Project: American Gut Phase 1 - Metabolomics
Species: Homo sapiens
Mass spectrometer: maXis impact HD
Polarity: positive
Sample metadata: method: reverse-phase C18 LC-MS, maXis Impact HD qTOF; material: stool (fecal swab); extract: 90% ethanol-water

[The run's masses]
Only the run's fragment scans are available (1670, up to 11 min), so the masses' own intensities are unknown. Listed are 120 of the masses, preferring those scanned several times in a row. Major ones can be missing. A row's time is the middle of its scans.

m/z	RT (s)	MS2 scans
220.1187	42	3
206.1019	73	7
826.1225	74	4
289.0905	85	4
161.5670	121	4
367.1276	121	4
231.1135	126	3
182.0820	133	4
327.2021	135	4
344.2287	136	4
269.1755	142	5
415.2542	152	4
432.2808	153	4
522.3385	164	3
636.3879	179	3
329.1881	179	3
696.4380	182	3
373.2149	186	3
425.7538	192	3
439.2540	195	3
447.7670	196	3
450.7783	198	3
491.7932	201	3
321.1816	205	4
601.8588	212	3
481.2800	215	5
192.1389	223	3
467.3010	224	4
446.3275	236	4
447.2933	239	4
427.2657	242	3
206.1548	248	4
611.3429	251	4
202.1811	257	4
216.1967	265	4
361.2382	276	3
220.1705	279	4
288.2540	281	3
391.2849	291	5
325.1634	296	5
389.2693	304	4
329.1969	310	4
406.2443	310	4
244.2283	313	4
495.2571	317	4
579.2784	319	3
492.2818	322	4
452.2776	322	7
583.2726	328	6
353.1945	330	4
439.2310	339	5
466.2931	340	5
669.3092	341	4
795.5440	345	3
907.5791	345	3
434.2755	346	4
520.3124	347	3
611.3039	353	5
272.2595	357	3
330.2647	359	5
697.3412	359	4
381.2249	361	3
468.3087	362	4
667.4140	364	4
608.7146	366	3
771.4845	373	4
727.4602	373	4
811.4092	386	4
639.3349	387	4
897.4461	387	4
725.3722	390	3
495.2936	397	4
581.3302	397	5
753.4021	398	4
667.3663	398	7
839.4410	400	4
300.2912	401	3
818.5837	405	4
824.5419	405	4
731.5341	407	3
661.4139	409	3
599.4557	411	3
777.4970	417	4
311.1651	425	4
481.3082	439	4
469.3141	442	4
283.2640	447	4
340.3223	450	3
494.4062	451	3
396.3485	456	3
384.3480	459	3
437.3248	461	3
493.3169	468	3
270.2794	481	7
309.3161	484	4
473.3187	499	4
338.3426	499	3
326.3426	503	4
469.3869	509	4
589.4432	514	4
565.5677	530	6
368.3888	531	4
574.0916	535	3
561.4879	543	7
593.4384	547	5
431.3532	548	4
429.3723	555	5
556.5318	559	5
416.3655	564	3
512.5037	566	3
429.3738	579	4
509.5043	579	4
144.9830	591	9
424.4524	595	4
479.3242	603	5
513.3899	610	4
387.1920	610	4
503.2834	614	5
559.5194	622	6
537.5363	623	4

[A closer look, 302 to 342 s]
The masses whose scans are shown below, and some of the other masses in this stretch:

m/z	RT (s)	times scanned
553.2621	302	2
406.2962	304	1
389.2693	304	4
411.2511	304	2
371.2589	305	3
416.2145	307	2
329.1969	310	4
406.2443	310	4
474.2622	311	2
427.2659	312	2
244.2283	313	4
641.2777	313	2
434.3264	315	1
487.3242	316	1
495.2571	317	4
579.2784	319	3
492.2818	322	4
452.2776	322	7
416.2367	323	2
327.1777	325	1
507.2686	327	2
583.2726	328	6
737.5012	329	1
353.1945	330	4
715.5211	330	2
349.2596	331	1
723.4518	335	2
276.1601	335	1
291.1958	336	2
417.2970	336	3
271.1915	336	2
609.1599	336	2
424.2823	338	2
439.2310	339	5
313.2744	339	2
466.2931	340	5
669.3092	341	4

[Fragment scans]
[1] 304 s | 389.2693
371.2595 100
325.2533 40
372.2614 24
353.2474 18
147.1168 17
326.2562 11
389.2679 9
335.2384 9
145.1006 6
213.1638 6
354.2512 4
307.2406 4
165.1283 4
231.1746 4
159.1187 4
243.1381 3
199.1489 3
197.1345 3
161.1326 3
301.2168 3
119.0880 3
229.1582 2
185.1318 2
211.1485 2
Composition C24H37O4+; not identified further. Class: Steroids and steroid derivatives.
Annotated peaks: 145.1006 = C11H13+; 147.1168 = C11H15+; 213.1638 = C16H21+; 325.2533 = C23H33O+; 335.2384 = C24H31O+; 353.2474 = C24H33O2+; 371.2595 = C24H35O3+; 389.2679 = precursor

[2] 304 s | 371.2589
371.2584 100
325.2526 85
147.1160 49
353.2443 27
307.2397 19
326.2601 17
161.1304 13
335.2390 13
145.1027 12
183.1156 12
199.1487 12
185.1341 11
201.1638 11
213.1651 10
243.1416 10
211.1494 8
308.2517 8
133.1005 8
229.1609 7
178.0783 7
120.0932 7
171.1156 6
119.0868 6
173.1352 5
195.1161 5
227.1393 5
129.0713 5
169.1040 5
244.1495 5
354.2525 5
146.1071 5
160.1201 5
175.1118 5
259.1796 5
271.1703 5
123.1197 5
Composition C24H35O3+; not identified further. Class: Steroids and steroid derivatives. Possibly formed in the source.
Annotated peaks: 119.0868 = C9H11+; 175.1118 = C12H15O+; 185.1341 = C14H17+; 195.1161 = C15H15+; 199.1487 = C15H19+; 201.1638 = C15H21+; 211.1494 = C16H19+; 213.1651 = C16H21+; 271.1703 = C18H23O2+; 325.2526 = C23H33O+; 326.2601 = C23H34O+•; 335.2390 = C24H31O+; 371.2584 = precursor

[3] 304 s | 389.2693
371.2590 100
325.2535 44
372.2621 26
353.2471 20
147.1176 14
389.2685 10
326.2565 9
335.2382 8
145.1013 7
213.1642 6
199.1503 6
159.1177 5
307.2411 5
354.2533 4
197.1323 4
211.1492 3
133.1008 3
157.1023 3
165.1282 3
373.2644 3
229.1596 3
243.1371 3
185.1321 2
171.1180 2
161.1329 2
Composition C24H37O4+; not identified further. Class: Steroids and steroid derivatives.
Annotated peaks: 145.1013 = C11H13+; 147.1176 = C11H15+; 159.1177 = C12H15+; 197.1323 = C15H17+; 213.1642 = C16H21+; 307.2411 = C23H31+; 325.2535 = C23H33O+; 335.2382 = C24H31O+; 353.2471 = C24H33O2+; 371.2590 = C24H35O3+; 389.2685 = precursor

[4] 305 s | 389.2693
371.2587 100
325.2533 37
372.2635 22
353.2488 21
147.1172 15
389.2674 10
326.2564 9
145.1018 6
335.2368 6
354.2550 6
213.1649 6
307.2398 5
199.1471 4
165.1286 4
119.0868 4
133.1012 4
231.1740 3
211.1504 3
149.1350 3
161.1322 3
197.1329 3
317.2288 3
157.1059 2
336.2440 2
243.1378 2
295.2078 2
Composition C24H37O4+; not identified further. Class: Steroids and steroid derivatives.
Annotated peaks: 145.1018 = C11H13+; 147.1172 = C11H15+; 165.1286 = C11H17O+; 213.1649 = C16H21+; 325.2533 = C23H33O+; 335.2368 = C24H31O+; 353.2488 = C24H33O2+; 371.2587 = C24H35O3+; 389.2674 = precursor

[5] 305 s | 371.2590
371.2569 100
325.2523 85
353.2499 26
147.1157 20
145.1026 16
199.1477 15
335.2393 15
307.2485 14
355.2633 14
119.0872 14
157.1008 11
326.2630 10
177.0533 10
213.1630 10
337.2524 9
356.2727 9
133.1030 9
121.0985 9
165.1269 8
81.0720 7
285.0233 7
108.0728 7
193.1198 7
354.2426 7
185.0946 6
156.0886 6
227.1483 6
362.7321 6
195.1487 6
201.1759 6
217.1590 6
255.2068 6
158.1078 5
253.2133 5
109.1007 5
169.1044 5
Composition C24H35O3+; not identified further. Possibly formed in the source.
Annotated peaks: 109.1007 = C8H13+; 157.1008 = C12H13+; 165.1269 = C11H17O+; 199.1477 = C15H19+; 217.1590 = C15H21O+; 325.2523 = C23H33O+; 326.2630 = C23H34O+•; 335.2393 = C24H31O+; 353.2499 = C24H33O2+; 371.2569 = precursor

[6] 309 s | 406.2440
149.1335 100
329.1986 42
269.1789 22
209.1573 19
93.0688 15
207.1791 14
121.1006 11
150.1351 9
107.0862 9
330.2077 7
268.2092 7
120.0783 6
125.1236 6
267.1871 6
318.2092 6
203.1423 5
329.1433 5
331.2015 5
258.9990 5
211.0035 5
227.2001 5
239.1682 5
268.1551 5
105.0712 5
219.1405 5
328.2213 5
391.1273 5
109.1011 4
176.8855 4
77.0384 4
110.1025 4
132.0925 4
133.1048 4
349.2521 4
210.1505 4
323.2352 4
Composition C19H36NO8+; not identified further. Class: Carboxylic acids and derivatives.
Annotated peaks: 77.0384 = C6H5+; 107.0862 = C8H11+; 109.1011 = C8H13+; 121.1006 = C9H13+; 149.1335 = C11H17+; 203.1423 = C14H19O+; 227.2001 = C14H27O2+; 269.1789 = C18H23NO+•; 329.1986 = C17H29O6+

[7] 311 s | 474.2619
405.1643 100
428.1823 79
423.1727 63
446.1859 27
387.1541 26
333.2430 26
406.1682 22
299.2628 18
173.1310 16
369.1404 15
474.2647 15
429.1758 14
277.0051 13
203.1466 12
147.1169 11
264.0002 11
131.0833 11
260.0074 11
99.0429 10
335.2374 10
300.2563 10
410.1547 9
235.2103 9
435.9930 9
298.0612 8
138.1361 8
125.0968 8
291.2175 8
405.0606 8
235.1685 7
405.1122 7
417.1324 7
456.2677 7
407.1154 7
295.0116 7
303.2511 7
Mass differences fit C2H8NO4P to 333.2430. Small ions: 147.1169 C11H15+, 125.0968 C8H13O+. Formula: undetermined. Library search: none.

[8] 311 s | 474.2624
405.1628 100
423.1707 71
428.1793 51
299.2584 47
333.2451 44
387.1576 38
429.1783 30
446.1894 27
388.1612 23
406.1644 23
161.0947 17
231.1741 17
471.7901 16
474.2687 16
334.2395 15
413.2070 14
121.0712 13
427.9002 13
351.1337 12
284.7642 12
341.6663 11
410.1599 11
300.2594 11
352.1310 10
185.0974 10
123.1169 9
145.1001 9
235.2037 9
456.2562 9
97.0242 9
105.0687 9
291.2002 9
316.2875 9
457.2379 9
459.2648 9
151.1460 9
lysophosphatidylethanolamine; LPE 18:4; C23H40NO7P; [M+H]+. The chain is known only by its carbons and double bonds.
Annotated peaks: 123.1169 = C9H15+; 185.0974 = C13H13O+; 231.1741 = C16H23O+; 299.2584 = C18H35O3+; 316.2875 = C18H38NO3+; 333.2451 = C21H33O3+; 334.2395 = C20H32NO3+; 387.1576 = C18H28O7P+; 457.2379 = C23H38O7P+

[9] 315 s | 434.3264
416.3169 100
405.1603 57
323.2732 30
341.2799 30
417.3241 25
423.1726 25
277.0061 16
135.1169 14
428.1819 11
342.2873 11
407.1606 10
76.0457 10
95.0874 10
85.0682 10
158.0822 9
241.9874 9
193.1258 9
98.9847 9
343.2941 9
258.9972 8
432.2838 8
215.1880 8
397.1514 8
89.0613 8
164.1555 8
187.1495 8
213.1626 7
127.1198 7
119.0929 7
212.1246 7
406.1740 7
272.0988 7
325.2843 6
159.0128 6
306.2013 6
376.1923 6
Tentatively Glycolithocholic acid, CC(CCC(=O)NCC(=O)O)C1CCC2C3CCC4CC(O)CCC4(C)C3CCC12C or a related isomer (C26H43NO4, [M+H]+). Class: Steroids and steroid derivatives.
Ranked candidates for C26H43NO4 [M+H]+: Glycolithocholic acid, CC(CCC(=O)NCC(=O)O)C1CCC2C3CCC4CC(O)CCC4(C)C3CCC12C, p=35%; CC(CCC(=O)O)C1CCC2C3CCC4CC(OC(=O)CN)CCC4(C)C3CCC12C, p=4%; not listed, p=61%
Annotated peaks: 135.1169 = C10H15+; 158.0822 = C7H12NO3+; 187.1495 = C14H19+; 323.2732 = C24H35+; 416.3169 = C26H42NO3+; 417.3241 = C26H43NO3+•

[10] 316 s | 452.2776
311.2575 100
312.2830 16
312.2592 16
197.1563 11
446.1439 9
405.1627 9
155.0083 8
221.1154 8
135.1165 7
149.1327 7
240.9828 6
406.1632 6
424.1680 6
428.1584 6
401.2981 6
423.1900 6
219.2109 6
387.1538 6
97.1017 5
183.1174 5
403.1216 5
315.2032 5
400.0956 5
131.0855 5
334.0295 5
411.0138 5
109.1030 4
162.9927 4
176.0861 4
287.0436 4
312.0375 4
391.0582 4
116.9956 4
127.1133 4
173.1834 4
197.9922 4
LPE 16:1, C21H42NO7P, [M+H]+; lysophosphatidylethanolamine by its class-specific fragments.
Annotated peaks: 97.1017 = C7H13+; 131.0855 = C10H11+; 135.1165 = C10H15+; 149.1327 = C11H17+; 183.1174 = C14H15+; 219.2109 = C16H27+; 311.2575 = C19H35O3+

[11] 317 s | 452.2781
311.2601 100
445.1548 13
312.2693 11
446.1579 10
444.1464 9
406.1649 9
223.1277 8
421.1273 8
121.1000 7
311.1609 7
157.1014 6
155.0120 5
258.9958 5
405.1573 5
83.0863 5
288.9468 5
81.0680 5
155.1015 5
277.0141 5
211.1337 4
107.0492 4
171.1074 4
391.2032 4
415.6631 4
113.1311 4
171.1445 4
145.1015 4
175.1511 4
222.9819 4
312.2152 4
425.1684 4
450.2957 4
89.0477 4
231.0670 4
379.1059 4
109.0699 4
Lipid: LPE 16:1 (C21H42NO7P, [M+H]+). The chain is known only by its carbons and double bonds.
Annotated peaks: 83.0863 = C6H11+; 107.0492 = C7H7O+; 145.1015 = C11H13+; 157.1014 = C12H13+; 211.1337 = C12H19O3+; 311.1609 = C13H28O6P+; 311.2601 = C19H35O3+

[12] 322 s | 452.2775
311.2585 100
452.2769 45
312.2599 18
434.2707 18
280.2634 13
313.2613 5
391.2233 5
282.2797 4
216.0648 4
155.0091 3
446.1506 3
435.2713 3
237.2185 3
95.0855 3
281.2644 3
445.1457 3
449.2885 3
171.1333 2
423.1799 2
Lipid: LPE 16:1 (C21H42NO7P, [M+H]+).
Annotated peaks: 280.2634 = C18H34NO+; 282.2797 = C18H36NO+; 311.2585 = C19H35O3+; 391.2233 = C19H36O6P+; 452.2769 = precursor

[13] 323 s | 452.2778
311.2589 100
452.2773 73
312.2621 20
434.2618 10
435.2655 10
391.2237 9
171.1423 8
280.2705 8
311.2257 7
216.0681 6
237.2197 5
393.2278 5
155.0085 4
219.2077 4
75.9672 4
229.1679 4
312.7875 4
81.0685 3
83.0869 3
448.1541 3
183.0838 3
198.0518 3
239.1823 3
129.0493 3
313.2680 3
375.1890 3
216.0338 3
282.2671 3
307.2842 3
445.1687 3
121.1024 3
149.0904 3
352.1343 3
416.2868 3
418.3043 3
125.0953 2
[M+H]+ of LPE 16:1, C21H42NO7P (rule-based lipid annotation). The chain is known only by its carbons and double bonds.
Annotated peaks: 311.2589 = C19H35O3+; 391.2237 = C19H36O6P+; 452.2773 = precursor

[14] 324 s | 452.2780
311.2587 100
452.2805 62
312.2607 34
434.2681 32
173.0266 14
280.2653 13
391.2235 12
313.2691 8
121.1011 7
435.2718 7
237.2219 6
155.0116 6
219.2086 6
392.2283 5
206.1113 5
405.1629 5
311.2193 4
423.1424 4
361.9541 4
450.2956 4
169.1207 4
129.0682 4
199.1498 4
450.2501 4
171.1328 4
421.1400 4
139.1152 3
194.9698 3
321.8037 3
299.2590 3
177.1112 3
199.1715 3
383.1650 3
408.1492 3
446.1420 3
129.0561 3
[M+H]+ of LPE 16:1, C21H42NO7P (rule-based lipid annotation).
Annotated peaks: 121.1011 = C9H13+; 155.0116 = C3H8O5P+; 237.2219 = C16H29O+; 280.2653 = C18H34NO+; 311.2587 = C19H35O3+; 391.2235 = C19H36O6P+; 434.2681 = C21H41NO6P+; 452.2805 = precursor

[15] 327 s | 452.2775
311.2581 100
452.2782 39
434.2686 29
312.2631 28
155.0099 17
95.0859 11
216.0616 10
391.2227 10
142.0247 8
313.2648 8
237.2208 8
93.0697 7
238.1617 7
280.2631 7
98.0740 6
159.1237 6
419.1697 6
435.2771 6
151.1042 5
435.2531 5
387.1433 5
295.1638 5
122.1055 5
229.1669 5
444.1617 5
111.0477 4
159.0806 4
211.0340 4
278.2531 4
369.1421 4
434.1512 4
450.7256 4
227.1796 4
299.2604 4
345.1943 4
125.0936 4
Level 3: LPE 16:1 | C21H42NO7P | [M+H]+.
Annotated peaks: 93.0697 = C7H9+; 95.0859 = C7H11+; 155.0099 = C3H8O5P+; 159.0806 = C11H11O+; 227.1796 = C17H23+; 237.2208 = C16H29O+; 280.2631 = C18H34NO+; 299.2604 = C18H35O3+; 311.2581 = C19H35O3+; 434.2686 = C21H41NO6P+; 435.2531 = C21H40O7P+; 452.2782 = precursor

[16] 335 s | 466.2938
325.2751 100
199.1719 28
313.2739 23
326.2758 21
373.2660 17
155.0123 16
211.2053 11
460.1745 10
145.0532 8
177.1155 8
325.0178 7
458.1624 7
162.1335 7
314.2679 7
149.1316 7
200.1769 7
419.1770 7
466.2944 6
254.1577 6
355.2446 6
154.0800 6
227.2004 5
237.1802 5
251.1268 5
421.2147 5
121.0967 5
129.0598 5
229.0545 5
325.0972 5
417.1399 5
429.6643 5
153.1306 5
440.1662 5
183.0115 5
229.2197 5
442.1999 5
Lipid: LPE 17:1 (C22H44NO7P, [M+H]+). Double-bond position and branching are not determined.
Annotated peaks: 211.2053 = C14H27O+; 227.2004 = C14H27O2+; 313.2739 = C19H37O3+; 314.2679 = C18H36NO3+; 325.2751 = C20H37O3+; 466.2944 = precursor

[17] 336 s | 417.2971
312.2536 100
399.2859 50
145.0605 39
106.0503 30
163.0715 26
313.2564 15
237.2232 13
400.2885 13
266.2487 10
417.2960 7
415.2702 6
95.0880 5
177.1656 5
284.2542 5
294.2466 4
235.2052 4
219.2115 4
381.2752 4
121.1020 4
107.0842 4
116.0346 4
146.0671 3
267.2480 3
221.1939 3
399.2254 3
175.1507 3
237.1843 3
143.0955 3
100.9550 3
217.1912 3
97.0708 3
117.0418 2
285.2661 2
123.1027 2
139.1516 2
Ion C21H41N2O6+, likely [M+H]+ of C21H40N2O6; structure open. Class: Carboxylic acids and derivatives.
Ranked candidates for C21H40N2O6 [M+H]+: CCCCCCCCCCCCCC(O)CC(=O)NCC(=O)NC(CO)C(=O)O (in silico), p=20%; CC(C)CCCCCCCCCCC(O)CC(=O)NCC(=O)NC(CO)C(=O)O (in silico), p=4%; not listed, p=76%
Annotated peaks: 106.0503 = C3H8NO3+; 145.0605 = C5H9N2O3+; 163.0715 = C5H11N2O4+; 235.2052 = C16H27O+; 237.2232 = C16H29O+; 266.2487 = C17H32NO+; 312.2536 = C18H34NO3+; 399.2859 = C21H39N2O5+; 417.2960 = precursor

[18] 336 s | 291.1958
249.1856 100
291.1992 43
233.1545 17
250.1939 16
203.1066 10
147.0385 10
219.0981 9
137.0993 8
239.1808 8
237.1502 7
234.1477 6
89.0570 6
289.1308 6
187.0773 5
Composition C18H27O3+; not identified further.
Annotated peaks: 203.1066 = C13H15O2+; 233.1545 = C15H21O2+; 237.1502 = C14H21O3+; 249.1856 = C16H25O2+; 250.1939 = C16H26O2+•; 291.1992 = precursor

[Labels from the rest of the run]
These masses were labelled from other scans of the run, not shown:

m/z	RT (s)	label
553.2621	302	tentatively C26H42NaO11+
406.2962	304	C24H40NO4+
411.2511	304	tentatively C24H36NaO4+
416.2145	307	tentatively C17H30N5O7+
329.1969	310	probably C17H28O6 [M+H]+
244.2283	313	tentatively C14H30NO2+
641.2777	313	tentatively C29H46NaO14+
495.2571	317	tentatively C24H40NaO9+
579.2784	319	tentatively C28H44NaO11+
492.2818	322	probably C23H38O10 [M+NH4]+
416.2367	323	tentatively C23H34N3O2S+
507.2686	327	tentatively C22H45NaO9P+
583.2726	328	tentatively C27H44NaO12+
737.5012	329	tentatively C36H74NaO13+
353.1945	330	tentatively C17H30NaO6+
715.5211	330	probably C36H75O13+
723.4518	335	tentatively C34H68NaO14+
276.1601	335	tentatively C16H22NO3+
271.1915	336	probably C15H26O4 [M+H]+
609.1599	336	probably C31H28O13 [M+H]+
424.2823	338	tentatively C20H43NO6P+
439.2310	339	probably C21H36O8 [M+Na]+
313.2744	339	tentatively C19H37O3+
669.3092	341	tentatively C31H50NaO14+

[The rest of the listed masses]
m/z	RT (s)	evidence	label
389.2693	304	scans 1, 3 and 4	C24H37O4+
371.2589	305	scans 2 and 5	C24H35O3+
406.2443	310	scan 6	C19H36NO8+
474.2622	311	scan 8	LPE 18:4, C23H40NO7P [M+H]+
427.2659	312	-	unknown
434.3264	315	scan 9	tentatively Glycolithocholic acid or an isomer, C26H43NO4 [M+H]+
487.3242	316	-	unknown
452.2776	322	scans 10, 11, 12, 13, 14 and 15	LPE 16:1, C21H42NO7P [M+H]+
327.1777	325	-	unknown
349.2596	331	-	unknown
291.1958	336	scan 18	C18H27O3+
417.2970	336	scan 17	probably C21H40N2O6 [M+H]+
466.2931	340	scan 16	LPE 17:1, C22H44NO7P [M+H]+